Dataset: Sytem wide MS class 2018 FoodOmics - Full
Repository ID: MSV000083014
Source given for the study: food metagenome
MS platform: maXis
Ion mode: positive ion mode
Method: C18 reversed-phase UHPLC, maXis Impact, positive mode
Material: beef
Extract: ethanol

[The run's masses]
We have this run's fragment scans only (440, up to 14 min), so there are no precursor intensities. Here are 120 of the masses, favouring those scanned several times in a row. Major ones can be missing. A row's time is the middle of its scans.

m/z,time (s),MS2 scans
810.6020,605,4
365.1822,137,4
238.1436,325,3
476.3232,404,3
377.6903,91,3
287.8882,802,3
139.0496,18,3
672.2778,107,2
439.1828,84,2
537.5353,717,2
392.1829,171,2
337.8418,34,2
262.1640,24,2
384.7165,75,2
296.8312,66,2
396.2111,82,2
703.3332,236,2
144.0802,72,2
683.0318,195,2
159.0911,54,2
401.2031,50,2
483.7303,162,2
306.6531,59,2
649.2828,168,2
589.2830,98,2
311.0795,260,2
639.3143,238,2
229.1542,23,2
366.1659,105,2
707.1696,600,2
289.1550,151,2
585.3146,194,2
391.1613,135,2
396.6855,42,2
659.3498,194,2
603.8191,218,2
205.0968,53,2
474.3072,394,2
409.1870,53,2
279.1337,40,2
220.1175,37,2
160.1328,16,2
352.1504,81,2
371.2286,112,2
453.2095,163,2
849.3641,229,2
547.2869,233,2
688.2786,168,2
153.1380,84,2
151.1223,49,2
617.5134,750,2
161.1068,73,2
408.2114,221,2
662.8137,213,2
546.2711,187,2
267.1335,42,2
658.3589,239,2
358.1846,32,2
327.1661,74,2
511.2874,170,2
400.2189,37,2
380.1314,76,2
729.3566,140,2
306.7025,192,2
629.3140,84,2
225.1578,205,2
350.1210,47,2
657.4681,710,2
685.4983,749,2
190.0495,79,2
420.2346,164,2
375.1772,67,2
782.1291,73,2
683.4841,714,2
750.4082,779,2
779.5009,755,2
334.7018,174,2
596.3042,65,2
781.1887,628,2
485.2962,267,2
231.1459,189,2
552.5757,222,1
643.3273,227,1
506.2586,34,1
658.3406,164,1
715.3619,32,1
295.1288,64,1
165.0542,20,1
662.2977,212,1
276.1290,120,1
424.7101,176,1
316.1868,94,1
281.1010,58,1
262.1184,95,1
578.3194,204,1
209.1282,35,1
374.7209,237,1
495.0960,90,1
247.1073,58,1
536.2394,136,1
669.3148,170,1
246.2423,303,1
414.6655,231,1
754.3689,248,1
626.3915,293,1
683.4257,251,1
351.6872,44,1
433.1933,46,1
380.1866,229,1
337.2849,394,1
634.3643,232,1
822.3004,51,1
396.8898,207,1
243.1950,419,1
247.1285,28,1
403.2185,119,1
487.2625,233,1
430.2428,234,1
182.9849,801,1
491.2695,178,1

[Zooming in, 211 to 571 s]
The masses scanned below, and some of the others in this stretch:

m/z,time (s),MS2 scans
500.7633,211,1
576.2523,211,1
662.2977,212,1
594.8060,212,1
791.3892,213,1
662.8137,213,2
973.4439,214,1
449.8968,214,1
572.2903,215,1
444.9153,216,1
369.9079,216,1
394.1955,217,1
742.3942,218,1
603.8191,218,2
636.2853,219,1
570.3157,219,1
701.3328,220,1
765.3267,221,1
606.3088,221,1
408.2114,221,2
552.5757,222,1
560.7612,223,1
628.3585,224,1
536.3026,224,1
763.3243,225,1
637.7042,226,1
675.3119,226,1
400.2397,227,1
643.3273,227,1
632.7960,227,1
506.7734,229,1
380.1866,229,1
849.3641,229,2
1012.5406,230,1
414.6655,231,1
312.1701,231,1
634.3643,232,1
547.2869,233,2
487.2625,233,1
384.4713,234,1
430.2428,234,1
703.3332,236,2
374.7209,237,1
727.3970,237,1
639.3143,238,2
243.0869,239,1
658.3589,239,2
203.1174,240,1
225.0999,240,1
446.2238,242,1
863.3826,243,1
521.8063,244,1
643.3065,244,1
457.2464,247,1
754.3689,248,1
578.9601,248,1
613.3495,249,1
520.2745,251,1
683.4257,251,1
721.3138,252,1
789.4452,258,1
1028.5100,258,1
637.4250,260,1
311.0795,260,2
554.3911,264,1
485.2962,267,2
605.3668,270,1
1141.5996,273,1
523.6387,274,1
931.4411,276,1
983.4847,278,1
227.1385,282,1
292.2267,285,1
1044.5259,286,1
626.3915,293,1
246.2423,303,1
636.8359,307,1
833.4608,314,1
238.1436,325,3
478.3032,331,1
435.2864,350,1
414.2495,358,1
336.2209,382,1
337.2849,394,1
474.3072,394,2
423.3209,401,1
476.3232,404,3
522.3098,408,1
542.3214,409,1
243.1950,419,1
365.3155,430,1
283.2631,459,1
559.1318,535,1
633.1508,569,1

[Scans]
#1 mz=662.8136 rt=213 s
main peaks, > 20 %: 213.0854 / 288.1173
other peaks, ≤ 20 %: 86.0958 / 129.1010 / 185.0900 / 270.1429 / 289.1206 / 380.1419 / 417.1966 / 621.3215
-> Low-mass fragments fit 86.0958 C5H12N+. No formula scored well. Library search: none.

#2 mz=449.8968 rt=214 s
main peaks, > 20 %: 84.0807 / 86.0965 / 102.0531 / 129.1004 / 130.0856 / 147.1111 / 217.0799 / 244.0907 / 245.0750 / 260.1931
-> Low-mass fragments fit 147.1111 C6H15N2O2+, 86.0965 C5H12N+, 84.0807 C5H10N+. No formula scored well. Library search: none.

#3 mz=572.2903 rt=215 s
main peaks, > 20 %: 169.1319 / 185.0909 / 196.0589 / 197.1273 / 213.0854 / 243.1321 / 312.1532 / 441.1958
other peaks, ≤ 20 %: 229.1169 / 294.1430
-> No formula scored well. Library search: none.

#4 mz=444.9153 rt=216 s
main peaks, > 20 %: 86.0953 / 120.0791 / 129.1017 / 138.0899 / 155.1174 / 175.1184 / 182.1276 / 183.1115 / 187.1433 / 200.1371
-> Low-mass fragments fit 86.0953 C5H12N+. No formula scored well. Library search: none.

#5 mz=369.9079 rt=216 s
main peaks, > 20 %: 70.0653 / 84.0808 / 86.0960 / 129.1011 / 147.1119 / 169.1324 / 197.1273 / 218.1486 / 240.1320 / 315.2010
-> Low-mass fragments fit 86.0960 C5H12N+, 84.0808 C5H10N+, 70.0653 C4H8N+. No formula scored well. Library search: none.

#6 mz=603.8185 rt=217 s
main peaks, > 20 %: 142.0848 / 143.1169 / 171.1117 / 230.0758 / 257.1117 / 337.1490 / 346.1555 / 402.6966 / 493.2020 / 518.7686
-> No formula scored well. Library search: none.

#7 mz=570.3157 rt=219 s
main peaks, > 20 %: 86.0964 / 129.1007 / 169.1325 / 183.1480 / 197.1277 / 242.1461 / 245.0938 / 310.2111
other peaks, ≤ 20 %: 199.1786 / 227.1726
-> Low-mass fragments fit 86.0964 C5H12N+. No formula scored well. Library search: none.

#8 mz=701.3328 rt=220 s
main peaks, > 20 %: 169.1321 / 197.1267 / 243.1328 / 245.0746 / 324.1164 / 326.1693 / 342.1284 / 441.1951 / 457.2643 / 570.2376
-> No formula scored well. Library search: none.

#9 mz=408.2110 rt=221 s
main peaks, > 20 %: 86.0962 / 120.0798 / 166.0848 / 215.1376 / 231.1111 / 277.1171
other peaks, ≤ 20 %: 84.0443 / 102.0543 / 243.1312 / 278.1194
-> Ion C20H30N3O6+, likely [M+H]+ of C20H29N3O6; structure open. (p = 1.00).
Peak assignments:
- 277.1171 C14H17N2O4+ (loss of C6H13NO2)
- 243.1312 C11H19N2O4+ (loss of C9H11NO2)
- 231.1111 C13H15N2O2+ (loss of C7H15NO4)
- 215.1376 C10H19N2O3+ (loss of C10H11NO3)
- 166.0848 C9H12NO2+
- 120.0798 C8H10N+
- 102.0543 C4H8NO2+
- 86.0962 C5H12N+
- 84.0443 C4H6NO+
Candidates for C20H29N3O6 [M+H]+, with the chance of each:
- Ile-Glu-Phe, CCC(C)C(N)C(=O)NC(CCC(=O)O)C(=O)NC(Cc1ccccc1)C(=O)O: 17%
- Leu-Glu-Phe, CC(C)CC(N)C(=O)NC(CCC(=O)O)C(=O)NC(Cc1ccccc1)C(=O)O: 13%
- other: 70%

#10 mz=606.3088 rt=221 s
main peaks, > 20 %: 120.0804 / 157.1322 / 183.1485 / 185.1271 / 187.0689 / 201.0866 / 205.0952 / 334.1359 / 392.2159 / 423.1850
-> Low-mass fragments fit 120.0804 C8H10N+. No formula scored well. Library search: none.

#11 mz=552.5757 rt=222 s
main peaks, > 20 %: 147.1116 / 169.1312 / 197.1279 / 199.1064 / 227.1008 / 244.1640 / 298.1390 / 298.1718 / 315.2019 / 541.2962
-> Low-mass fragments fit 147.1116 C6H15N2O2+. No formula scored well. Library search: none.

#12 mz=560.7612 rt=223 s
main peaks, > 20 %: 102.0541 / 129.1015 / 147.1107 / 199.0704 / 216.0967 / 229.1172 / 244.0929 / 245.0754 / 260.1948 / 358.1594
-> Low-mass fragments fit 102.0541 C4H8NO2+. No formula scored well. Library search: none.

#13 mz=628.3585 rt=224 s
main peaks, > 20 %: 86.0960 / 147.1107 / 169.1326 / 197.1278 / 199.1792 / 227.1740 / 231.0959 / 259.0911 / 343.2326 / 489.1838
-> Low-mass fragments fit 86.0960 C5H12N+. No formula scored well. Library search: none.

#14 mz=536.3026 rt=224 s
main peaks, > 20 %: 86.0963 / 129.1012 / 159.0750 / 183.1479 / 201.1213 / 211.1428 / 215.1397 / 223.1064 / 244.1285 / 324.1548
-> Low-mass fragments fit 86.0963 C5H12N+. No formula scored well. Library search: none.

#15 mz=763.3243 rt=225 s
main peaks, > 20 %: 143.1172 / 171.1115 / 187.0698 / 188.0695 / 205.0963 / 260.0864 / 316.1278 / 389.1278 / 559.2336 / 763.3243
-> Tentative composition C33H47N8O13+. (p = 0.68).
Peak assignments:
- 763.3243 C33H47N8O13+ (precursor)
- 205.0963 C11H13N2O2+
- 188.0695 C11H10NO2+
- 187.0698 C7H11N2O4+
- 171.1115 C8H15N2O2+
- 143.1172 C7H15N2O+

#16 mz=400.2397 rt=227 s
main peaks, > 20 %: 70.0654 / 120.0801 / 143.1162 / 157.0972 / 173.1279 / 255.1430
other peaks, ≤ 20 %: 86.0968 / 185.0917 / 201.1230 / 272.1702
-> Tentative composition C19H34N3O6+. A better scan would help confirm this. (p = 0.62).
Peak assignments:
- 201.1230 C9H17N2O3+ (loss of C10H17NO3)
- 185.0917 C8H13N2O3+
- 173.1279 C8H17N2O2+
- 157.0972 C7H13N2O2+
- 143.1162 C7H15N2O+
- 120.0801 C8H10N+
- 86.0968 C5H12N+
- 70.0654 C4H8N+
Candidates for C19H33N3O6 [M+H]+, with the chance of each:
- CCCCCCCC(=O)NCCc1cncn1C1OC(CO)C(O)C(O)C1O (in silico): 10%
- other: 90%

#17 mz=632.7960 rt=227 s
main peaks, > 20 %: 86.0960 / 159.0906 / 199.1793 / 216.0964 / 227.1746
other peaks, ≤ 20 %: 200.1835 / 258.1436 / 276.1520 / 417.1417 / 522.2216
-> Low-mass fragments fit 159.0906 C10H11N2+, 86.0960 C5H12N+. No formula scored well. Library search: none.

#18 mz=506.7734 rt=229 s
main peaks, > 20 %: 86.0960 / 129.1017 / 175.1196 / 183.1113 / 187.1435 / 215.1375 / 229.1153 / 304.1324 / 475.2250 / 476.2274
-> Low-mass fragments fit 86.0960 C5H12N+. No formula scored well. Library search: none.

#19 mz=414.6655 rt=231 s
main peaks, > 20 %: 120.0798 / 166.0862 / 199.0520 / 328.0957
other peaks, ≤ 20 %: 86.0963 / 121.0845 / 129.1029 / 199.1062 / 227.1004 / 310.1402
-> Low-mass fragments fit 120.0798 C8H10N+, 86.0963 C5H12N+. No formula scored well. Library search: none.

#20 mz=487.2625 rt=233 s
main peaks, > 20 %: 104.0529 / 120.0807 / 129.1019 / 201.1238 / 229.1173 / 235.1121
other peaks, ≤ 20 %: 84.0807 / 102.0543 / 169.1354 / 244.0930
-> Low-mass fragments fit 120.0807 C8H10N+, 102.0543 C4H8NO2+, 84.0807 C5H10N+. No formula scored well. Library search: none.

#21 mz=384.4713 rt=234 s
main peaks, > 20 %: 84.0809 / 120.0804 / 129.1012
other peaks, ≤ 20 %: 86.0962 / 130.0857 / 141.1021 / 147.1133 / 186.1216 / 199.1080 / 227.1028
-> Low-mass fragments fit 120.0804 C8H10N+, 86.0962 C5H12N+, 84.0809 C5H10N+. No formula scored well. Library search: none.

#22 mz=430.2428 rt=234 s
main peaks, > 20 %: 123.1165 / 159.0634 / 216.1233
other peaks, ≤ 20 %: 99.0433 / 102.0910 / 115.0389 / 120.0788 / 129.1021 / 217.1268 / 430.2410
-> Likely COC(=O)CCC(=O)OCCN1C(C)(C)CC(OC(=O)CCC(=O)OC)CC1(C)C (C21H35NO8, [M+H]+). (p = 0.77). Likely class: Carboxylic acids and derivatives.
Peak assignments:
- 430.2410 C21H36NO8+ (precursor)
- 216.1233 C10H18NO4+
- 159.0634 C7H11O4+ (*CCOC(=O)CCC(=O)OC)
- 123.1165 C9H15+
- 115.0389 C5H7O3+ (*C(=O)CCC(=O)OC)
- 102.0910 C5H12NO+
- 99.0433 C5H7O2+
Candidates for C21H35NO8 [M+H]+, with the chance of each:
- COC(=O)CCC(=O)OCCN1C(C)(C)CC(OC(=O)CCC(=O)OC)CC1(C)C: 77%
- other: 23%

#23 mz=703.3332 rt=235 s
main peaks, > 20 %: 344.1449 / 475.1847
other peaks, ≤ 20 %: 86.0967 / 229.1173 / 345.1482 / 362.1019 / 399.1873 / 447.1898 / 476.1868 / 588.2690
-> Ion C30H51N6O11S+, likely [M+H]+ of C30H50N6O11S; structure open. (p = 0.81).
Peak assignments:
- 588.2690 C25H42N5O9S+ (loss of C5H9NO2)
- 475.1847 C19H31N4O8S+
- 86.0967 C5H12N+

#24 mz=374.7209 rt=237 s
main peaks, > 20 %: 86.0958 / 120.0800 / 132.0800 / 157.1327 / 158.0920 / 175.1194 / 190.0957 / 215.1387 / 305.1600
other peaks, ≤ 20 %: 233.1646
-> Low-mass fragments fit 132.0800 C9H10N+, 120.0800 C8H10N+, 86.0958 C5H12N+. No formula scored well. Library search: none.

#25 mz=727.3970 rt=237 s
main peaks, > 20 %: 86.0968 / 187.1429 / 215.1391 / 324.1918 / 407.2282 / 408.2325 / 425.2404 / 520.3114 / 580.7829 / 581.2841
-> Low-mass fragments fit 86.0968 C5H12N+. No formula scored well. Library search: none.

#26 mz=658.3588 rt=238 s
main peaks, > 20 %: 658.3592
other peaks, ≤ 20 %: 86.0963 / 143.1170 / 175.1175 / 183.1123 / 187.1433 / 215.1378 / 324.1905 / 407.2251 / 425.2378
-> Low-mass fragments fit 86.0963 C5H12N+. No formula scored well. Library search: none.

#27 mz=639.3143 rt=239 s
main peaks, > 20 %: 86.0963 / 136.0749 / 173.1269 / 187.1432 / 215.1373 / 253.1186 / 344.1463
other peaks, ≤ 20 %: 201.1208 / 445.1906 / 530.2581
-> Low-mass fragments fit 86.0963 C5H12N+. No formula scored well. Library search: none.

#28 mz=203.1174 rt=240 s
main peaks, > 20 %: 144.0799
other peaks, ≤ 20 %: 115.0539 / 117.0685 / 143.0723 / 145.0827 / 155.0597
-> Putatively N-Acetyltryptamine (C12H14N2O, [M+H]+): CC(=O)NCCc1c[nH]c2ccccc12.
Peak assignments:
- 155.0597 C10H7N2+
- 144.0799 C10H10N+ (*CCc1c[nH]c2ccccc12)
- 143.0723 C10H9N+•
- 117.0685 C9H9+ (loss of C3H6N2O)
- 115.0539 C9H7+ (loss of C3H8N2O)

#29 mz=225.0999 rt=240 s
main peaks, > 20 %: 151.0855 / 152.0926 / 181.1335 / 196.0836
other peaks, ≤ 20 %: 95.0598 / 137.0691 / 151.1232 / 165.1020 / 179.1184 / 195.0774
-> Elutes with scan 28, and the two masses fit one molecule, C12H14N2O, as [M+H]+ there and [M+Na]+ here. Likely N-Acetyltryptamine, CC(=O)NCCc1c[nH]c2ccccc12 (C12H14N2O, [M+Na]+). (p = 0.87). Likely class: Indoles and derivatives. This ion alone may not settle the call.
Peak assignments:
- 165.1020 C9H13N2O+ (loss of C3HNa)
- 152.0926 C8H12N2O+•
- 151.0855 C8H11N2O+ (loss of C4H3Na)
- 95.0598 C5H7N2+ (loss of C7H7NaO)

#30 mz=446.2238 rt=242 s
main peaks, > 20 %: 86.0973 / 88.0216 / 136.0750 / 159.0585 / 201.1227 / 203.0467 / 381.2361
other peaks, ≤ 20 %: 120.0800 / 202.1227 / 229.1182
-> Low-mass fragments fit 120.0800 C8H10N+, 86.0973 C5H12N+. No formula scored well. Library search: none.

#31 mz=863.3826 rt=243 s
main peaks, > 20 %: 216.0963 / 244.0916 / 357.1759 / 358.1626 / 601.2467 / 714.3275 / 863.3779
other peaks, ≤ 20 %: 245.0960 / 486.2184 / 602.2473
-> Tentative composition C35H59N8O15S+. (p = 0.55).
Peak assignments:
- 863.3779 C35H59N8O15S+ (precursor)
- 216.0963 C8H14N3O4+

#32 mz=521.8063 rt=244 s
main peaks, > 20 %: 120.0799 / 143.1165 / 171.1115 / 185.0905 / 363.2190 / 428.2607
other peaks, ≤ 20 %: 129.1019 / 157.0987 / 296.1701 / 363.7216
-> Low-mass fragments fit 120.0799 C8H10N+. No formula scored well. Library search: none.

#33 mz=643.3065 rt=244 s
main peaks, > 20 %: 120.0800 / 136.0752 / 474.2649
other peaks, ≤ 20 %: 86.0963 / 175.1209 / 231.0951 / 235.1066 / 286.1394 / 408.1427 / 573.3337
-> Low-mass fragments fit 120.0800 C8H10N+, 86.0963 C5H12N+. No formula scored well. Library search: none.

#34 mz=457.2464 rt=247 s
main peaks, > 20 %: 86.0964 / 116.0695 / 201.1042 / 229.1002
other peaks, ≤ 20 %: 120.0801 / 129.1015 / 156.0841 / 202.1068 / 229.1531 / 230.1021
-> Low-mass fragments fit 120.0801 C8H10N+, 116.0695 C5H10NO2+, 86.0964 C5H12N+. No formula scored well. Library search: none.

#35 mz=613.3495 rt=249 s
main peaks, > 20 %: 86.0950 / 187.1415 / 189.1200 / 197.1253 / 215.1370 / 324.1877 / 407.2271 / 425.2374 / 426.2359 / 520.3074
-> Ion C28H49N6O9+, likely [M+H]+ of C28H48N6O9; structure open. (p = 0.74).
Peak assignments:
- 426.2359 C19H32N5O6+ (loss of C9H17NO3)
- 425.2374 C20H33N4O6+ (loss of C8H16N2O3)
- 215.1370 C10H19N2O3+
- 197.1253 C8H15N5O+•
- 86.0950 C5H12N+

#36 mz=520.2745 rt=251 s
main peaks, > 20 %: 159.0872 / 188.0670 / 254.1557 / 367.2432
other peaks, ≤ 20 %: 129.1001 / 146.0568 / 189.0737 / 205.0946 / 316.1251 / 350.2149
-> No formula scored well. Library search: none.

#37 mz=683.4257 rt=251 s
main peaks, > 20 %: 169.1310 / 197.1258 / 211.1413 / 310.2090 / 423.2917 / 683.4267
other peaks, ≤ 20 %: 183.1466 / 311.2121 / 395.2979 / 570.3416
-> Ion C33H59N6O9+, likely [M+H]+ of C33H58N6O9; structure open. (p = 0.80). Likely class: Polypeptides.
Peak assignments:
- 683.4267 C33H59N6O9+ (precursor)
- 570.3416 C31H46N4O6+•
- 211.1413 C9H17N5O+•
- 197.1258 C8H15N5O+•

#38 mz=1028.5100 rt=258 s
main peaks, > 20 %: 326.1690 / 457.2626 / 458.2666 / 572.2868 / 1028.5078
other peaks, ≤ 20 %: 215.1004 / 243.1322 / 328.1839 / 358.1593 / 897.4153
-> Tentative composition C45H74N9O18+. (p = 0.64).
Peak assignments:
- 1028.5078 C45H74N9O18+ (precursor)
- 243.1322 C11H19N2O4+

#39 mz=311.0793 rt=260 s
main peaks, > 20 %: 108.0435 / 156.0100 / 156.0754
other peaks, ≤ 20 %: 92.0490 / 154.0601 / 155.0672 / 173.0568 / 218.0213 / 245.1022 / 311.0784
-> Likely Sulfadimethoxine, COc1cc(NS(=O)(=O)c2ccc(N)cc2)nc(OC)n1 (C12H14N4O4S, [M+H]+). (p = 0.79). Likely class: Benzene and substituted derivatives.
Peak assignments:
- 311.0784 C12H15N4O4S+ (precursor)
- 245.1022 C12H13N4O2+ (loss of H2O2S)
- 218.0213 C6H8N3O4S+ (*S(=O)(=O)Nc1cc(OC)nc(OC)n1)
- 156.0754 C6H10N3O2+ (*Nc1cc(OC)nc(OC)n1)
- 156.0100 C6H6NO2S+ (*S(=O)(=O)c1ccc(N)cc1)
- 154.0601 C6H8N3O2+ (*Nc1cc(OC)nc(OC)n1)
- 108.0435 C6H6NO+
- 92.0490 C6H6N+ (*c1ccc(N)cc1)
Candidates for C12H14N4O4S [M+H]+, with the chance of each:
- Sulfadimethoxine, COc1cc(NS(=O)(=O)c2ccc(N)cc2)nc(OC)n1: 79%
- sulphamoprine, COc1cc(OC)nc(NS(=O)(=O)c2ccc(N)cc2)n1: 9%
- Sulfadoxine, COc1ncnc(NS(=O)(=O)c2ccc(N)cc2)c1OC: 5%
- other: 7%

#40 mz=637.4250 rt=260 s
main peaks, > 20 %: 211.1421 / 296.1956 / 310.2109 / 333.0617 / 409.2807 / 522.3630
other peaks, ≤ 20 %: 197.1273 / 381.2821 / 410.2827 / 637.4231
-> Ion C32H57N6O7+, likely [M+H]+ of C32H56N6O7; structure open. (p = 0.88).
Peak assignments:
- 637.4231 C32H57N6O7+ (precursor)
- 522.3630 C27H48N5O5+ (loss of C5H9NO2)
- 409.2807 C21H37N4O4+
- 310.2109 C16H28N3O3+
- 296.1956 C15H26N3O3+
- 211.1421 C11H19N2O2+
- 197.1273 C10H17N2O2+

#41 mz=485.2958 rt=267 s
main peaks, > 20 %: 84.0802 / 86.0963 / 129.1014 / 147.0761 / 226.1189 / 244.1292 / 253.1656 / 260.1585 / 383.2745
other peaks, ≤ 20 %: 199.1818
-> Low-mass fragments fit 86.0963 C5H12N+, 84.0802 C5H10N+. No formula scored well. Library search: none.

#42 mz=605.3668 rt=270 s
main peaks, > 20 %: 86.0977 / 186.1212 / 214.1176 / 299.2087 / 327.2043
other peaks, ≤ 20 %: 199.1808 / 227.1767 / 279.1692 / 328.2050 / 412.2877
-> No formula scored well. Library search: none.

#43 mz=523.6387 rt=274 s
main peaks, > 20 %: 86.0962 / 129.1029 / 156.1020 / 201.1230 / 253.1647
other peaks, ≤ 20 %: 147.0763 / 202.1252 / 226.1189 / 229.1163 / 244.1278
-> Low-mass fragments fit 156.1020 C8H14NO2+, 86.0962 C5H12N+. No formula scored well. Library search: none.

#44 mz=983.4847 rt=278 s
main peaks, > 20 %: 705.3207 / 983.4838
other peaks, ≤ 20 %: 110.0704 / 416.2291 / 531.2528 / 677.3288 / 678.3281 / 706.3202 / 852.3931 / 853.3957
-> No formula scored well. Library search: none.

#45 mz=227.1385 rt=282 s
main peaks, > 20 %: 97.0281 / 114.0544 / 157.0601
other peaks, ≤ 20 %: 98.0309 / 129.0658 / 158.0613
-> [M+H]+ of C11H18N2O3; best candidate, uncertain: pentobarbital, CCCC(C)C1(CC)C(=O)NC(=O)NC1=O. (p = 0.58). Likely class: Azolidines.
Peak assignments:
- 157.0601 C6H9N2O3+ (loss of C5H10)
- 129.0658 C5H9N2O2+ (loss of C6H10O)
- 114.0544 C5H8NO2+ (loss of C6H11NO)
- 97.0281 C5H5O2+ (loss of C6H14N2O)
Candidates for C11H18N2O3 [M+H]+, with the chance of each:
- pentobarbital, CCCC(C)C1(CC)C(=O)NC(=O)NC1=O: 58%
- 5-ethyl-5-pentan-3-yl-1,3-diazinane-2,4,6-trione, CCC(CC)C1(CC)C(=O)NC(=O)NC1=O: 6%
- Amobarbital, CCC1(CCC(C)C)C(=O)N=C(O)NC1=O: 6%
- 5-ethyl-1-pentan-2-yl-1,3-diazinane-2,4,6-trione, CCCC(C)N1C(=O)NC(=O)C(CC)C1=O: 5%
- other: 25%

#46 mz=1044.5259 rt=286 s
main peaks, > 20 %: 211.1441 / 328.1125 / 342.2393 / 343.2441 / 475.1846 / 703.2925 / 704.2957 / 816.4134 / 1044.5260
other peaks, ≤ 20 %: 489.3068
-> Tentative composition C49H74N9O16+. (p = 0.69).
Peak assignments:
- 1044.5260 C49H74N9O16+ (precursor)
- 211.1441 C11H19N2O2+

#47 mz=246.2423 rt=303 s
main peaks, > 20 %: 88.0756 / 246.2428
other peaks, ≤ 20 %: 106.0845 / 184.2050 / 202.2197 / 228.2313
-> Ion C14H32NO2+, likely [M+H]+ of C14H31NO2; structure open. (p = 0.89).
Peak assignments:
- 246.2428 C14H32NO2+ (precursor)
- 228.2313 C14H30NO+ (loss of H2O)
- 184.2050 C12H26N+ (loss of C2H6O2)
- 106.0845 C4H12NO2+ (loss of C10H20)
- 88.0756 C4H10NO+ (loss of C10H22O)
Candidates, with the chance of each:
- 2-[decyl(2-hydroxyethyl)amino]ethanol, CCCCCCCCCCN(CCO)CCO as [M+H]+: 27%
- Myristic acid, CCCCCCCCCCCCCC(=O)O as [M+NH4]+: 6%
- other: 67%

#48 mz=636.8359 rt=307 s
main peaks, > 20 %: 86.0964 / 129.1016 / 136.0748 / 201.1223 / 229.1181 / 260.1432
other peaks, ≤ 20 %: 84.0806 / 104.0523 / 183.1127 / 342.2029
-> Low-mass fragments fit 86.0964 C5H12N+, 84.0806 C5H10N+. No formula scored well. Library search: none.

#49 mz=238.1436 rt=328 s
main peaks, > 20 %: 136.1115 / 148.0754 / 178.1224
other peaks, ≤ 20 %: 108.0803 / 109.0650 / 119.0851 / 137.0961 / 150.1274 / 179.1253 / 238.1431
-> Ion C13H20NO3+, likely [M+H]+ of C13H19NO3; structure open. (p = 0.86).
Peak assignments:
- 238.1431 C13H20NO3+ (precursor)
- 178.1224 C11H16NO+ (loss of C2H4O2)
- 150.1274 C10H16N+ (loss of C3H4O3)
- 148.0754 C9H10NO+ (loss of C4H10O2)
- 137.0961 C9H13O+ (loss of C4H7NO2)
- 136.1115 C9H14N+ (loss of C4H6O3)
- 119.0851 C9H11+ (loss of C4H9NO3)
- 109.0650 C7H9O+ (loss of C6H11NO2)
- 108.0803 C7H10N+ (loss of C6H10O3)

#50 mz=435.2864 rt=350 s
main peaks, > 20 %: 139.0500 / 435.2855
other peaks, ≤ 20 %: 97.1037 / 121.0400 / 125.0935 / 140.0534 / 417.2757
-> Ion C24H39N2O5+, likely [M+H]+ of C24H38N2O5; structure open. (p = 0.83).
Peak assignments:
- 435.2855 C24H39N2O5+ (precursor)
- 417.2757 C24H37N2O4+ (loss of H2O)
- 139.0500 C6H7N2O2+
- 121.0400 C6H5N2O+
Candidates for C24H38N2O5 [M+H]+, with the chance of each:
- O=C(O)CCCCCCCCCCCCCCCCC(=O)Nc1ncccc1C(=O)O (in silico): 11%
- other: 89%

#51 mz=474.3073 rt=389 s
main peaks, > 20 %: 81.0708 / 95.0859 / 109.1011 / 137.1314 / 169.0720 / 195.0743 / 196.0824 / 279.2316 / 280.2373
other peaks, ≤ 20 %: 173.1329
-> Low-mass fragments fit 173.1329 C13H17+, 137.1314 C10H17+, 109.1011 C8H13+, 95.0859 C7H11+. No formula scored well. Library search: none.

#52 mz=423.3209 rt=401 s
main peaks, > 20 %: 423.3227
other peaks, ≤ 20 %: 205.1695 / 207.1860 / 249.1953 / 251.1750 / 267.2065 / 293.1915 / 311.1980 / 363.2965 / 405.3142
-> Tentative composition C24H43N2O4+. (p = 0.53).
Peak assignments:
- 423.3227 C24H43N2O4+ (precursor)
- 363.2965 C22H39N2O2+ (loss of C2H4O2)
- 267.2065 C15H27N2O2+ (loss of C9H16O2)
- 251.1750 C14H23N2O2+ (loss of C10H20O2)
- 249.1953 C15H25N2O+ (loss of C9H18O3)
- 207.1860 C13H23N2+
- 205.1695 C13H21N2+

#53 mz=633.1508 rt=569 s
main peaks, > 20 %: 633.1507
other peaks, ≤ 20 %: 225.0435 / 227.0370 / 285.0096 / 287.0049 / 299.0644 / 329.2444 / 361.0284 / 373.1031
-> Likely siloxane background ion. A better scan would help confirm this. (p = 0.93)

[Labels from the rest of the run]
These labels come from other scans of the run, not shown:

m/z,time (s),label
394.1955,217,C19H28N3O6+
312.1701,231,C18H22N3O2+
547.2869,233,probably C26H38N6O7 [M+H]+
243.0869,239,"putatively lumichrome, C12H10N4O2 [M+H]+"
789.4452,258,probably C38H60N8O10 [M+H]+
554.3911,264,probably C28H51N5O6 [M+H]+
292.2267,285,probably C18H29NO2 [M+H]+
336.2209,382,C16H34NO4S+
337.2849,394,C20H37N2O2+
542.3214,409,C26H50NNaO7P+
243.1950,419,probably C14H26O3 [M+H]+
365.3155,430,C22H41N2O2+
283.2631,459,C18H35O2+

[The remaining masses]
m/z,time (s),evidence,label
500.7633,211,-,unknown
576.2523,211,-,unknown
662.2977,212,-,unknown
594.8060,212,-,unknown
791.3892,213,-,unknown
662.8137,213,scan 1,unknown
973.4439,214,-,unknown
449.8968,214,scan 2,unknown
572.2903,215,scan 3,unknown
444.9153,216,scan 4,unknown
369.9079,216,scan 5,unknown
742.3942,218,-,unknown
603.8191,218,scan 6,unknown
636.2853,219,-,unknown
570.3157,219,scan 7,unknown
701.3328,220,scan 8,unknown
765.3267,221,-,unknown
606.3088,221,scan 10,unknown
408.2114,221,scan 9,probably C20H29N3O6 [M+H]+
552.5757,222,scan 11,unknown
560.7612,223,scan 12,unknown
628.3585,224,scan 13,unknown
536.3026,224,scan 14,unknown
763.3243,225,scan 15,tentatively C33H47N8O13+
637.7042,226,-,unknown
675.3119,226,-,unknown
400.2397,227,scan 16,tentatively C19H34N3O6+
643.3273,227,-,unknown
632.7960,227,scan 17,unknown
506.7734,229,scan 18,unknown
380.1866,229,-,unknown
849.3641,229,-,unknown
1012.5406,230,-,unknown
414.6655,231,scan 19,unknown
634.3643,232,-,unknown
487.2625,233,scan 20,unknown
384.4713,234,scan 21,unknown
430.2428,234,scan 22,"likely COC(=O)CCC(=O)OCCN1C(C)(C)CC(OC(=O)CCC(=O)OC)CC1(C)C, C21H35NO8 [M+H]+, usually a lab contaminant"
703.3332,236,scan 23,probably C30H50N6O11S [M+H]+
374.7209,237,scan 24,unknown
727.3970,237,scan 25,unknown
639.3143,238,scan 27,unknown
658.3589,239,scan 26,unknown
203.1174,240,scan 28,"putatively N-Acetyltryptamine, C12H14N2O [M+H]+"
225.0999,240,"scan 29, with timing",probably [M+Na]+ of the molecule that gives 203.1174 (putatively N-Acetyltryptamine)
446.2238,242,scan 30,unknown
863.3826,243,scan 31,tentatively C35H59N8O15S+
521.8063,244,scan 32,unknown
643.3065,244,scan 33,unknown
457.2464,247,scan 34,unknown
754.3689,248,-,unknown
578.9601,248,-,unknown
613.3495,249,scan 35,probably C28H48N6O9 [M+H]+
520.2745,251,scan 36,unknown
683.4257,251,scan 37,probably C33H58N6O9 [M+H]+
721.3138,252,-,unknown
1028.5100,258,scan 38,tentatively C45H74N9O18+
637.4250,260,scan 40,probably C32H56N6O7 [M+H]+
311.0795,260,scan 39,"likely Sulfadimethoxine, C12H14N4O4S [M+H]+, often an added standard"
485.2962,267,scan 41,unknown
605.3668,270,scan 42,unknown
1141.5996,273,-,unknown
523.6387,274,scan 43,unknown
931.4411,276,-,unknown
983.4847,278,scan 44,unknown
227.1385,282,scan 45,"tentatively pentobarbital, C11H18N2O3 [M+H]+"
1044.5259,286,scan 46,tentatively C49H74N9O16+
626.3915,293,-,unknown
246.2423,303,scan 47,probably C14H31NO2 [M+H]+
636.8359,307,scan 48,unknown
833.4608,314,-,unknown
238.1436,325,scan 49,probably C13H19NO3 [M+H]+
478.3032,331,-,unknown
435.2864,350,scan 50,probably C24H38N2O5 [M+H]+
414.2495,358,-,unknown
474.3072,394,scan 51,unknown
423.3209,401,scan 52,tentatively C24H43N2O4+
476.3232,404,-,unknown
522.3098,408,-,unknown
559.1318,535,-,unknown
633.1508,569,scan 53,probably a siloxane background ion

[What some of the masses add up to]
- At 240 s, 2 masses probably come from one molecule, putatively N-Acetyltryptamine (C12H14N2O): 203.1174 [M+H]+ and 225.0999 [M+Na]+.